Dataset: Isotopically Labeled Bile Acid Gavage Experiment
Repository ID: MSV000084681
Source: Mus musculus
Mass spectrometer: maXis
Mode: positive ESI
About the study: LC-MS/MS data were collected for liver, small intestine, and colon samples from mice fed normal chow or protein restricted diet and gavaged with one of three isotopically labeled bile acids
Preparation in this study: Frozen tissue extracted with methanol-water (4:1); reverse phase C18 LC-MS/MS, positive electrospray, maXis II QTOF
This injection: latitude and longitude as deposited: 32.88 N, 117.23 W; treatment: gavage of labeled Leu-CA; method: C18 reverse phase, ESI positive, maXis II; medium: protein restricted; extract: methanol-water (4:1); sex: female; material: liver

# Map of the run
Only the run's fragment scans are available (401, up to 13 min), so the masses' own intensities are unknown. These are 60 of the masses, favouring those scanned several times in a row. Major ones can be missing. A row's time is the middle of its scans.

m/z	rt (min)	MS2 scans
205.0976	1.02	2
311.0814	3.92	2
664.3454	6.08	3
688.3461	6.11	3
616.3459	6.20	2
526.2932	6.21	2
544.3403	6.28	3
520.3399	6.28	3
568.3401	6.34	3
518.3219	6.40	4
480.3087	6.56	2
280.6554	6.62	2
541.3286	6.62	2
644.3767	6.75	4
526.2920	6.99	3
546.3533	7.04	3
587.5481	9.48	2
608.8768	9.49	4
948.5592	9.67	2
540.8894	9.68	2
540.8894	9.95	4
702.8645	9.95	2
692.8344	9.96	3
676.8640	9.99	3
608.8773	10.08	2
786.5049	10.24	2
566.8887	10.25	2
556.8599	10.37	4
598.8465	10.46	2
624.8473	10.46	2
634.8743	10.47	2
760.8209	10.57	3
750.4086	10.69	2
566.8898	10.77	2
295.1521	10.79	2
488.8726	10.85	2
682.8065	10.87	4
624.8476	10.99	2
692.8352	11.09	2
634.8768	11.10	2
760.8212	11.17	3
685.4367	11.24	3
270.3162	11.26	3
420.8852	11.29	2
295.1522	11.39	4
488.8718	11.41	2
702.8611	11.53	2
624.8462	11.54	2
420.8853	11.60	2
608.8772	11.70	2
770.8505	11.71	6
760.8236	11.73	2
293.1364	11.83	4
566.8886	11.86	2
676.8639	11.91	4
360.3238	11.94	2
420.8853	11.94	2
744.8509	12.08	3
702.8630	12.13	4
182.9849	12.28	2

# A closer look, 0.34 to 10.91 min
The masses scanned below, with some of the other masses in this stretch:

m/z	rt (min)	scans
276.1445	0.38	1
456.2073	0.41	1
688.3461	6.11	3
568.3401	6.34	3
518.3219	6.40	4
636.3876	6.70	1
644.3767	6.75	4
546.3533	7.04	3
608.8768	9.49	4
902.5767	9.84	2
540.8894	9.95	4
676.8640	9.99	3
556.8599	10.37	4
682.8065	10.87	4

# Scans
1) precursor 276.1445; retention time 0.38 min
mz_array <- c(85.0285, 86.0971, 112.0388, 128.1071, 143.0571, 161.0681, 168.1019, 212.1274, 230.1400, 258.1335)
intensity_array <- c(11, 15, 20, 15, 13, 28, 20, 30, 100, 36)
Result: Composition C12H22NO6+; not identified further. Likely class: Carboxylic acids and derivatives.
Possible structures for C12H23NO7 [M+H-H2O]+ (probability): CC(C)CC(NCC(=O)C(O)C(O)C(O)CO)C(=O)O (0.18); CC(C)CC(NC(C=O)C(O)C(O)C(O)CO)C(=O)O (0.16); not listed (0.66)
Peak formulas, by exact mass: 258.1335: C12H20NO5+ (H2O lost); 212.1274: C11H18NO3+ (CH2O2 + H2O lost); 168.1019: C9H14NO2+; 128.1071: C7H14NO+; 112.0388: C5H6NO2+; 86.0971: C5H12N+; 85.0285: C4H5O2+

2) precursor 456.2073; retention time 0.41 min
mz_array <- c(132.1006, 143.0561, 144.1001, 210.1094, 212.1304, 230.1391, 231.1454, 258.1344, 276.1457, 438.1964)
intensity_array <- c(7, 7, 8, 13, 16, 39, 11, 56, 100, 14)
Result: C18H34NO12+; most likely C18H33NO12 as [M+H]+. No structure assigned.

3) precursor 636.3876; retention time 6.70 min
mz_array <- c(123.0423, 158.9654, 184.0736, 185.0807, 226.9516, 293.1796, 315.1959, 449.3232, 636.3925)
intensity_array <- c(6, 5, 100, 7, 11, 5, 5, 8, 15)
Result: Ion formula probably C31H59NO10P+.
Peak formulas, by exact mass: 636.3925: C31H59NO10P+ (precursor); 315.1959: C20H27O3+; 185.0807: C9H13O4+; 184.0736: C5H15NO4P+

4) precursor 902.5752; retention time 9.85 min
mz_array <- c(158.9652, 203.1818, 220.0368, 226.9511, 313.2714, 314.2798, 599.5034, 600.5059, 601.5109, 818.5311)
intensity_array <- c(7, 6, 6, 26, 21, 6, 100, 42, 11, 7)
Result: Composition C47H85NO13P+; not identified further.

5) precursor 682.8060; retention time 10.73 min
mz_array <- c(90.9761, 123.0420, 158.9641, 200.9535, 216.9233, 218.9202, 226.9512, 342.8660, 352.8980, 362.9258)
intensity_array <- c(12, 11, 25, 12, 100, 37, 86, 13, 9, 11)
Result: Reads as inorganic or metal-containing ion.

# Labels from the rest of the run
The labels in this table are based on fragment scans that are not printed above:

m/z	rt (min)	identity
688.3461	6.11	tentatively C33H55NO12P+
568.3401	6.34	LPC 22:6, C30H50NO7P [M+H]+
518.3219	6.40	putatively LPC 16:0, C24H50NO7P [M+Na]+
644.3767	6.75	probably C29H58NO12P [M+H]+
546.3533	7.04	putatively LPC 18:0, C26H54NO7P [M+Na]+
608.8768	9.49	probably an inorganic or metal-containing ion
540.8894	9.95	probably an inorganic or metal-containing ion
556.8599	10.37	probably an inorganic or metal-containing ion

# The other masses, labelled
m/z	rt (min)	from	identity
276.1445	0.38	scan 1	C12H22NO6+
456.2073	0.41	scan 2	probably C18H33NO12 [M+H]+
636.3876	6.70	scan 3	tentatively C31H59NO10P+
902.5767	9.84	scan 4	probably C47H85NO13P+
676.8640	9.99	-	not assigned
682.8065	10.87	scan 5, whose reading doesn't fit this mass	not assigned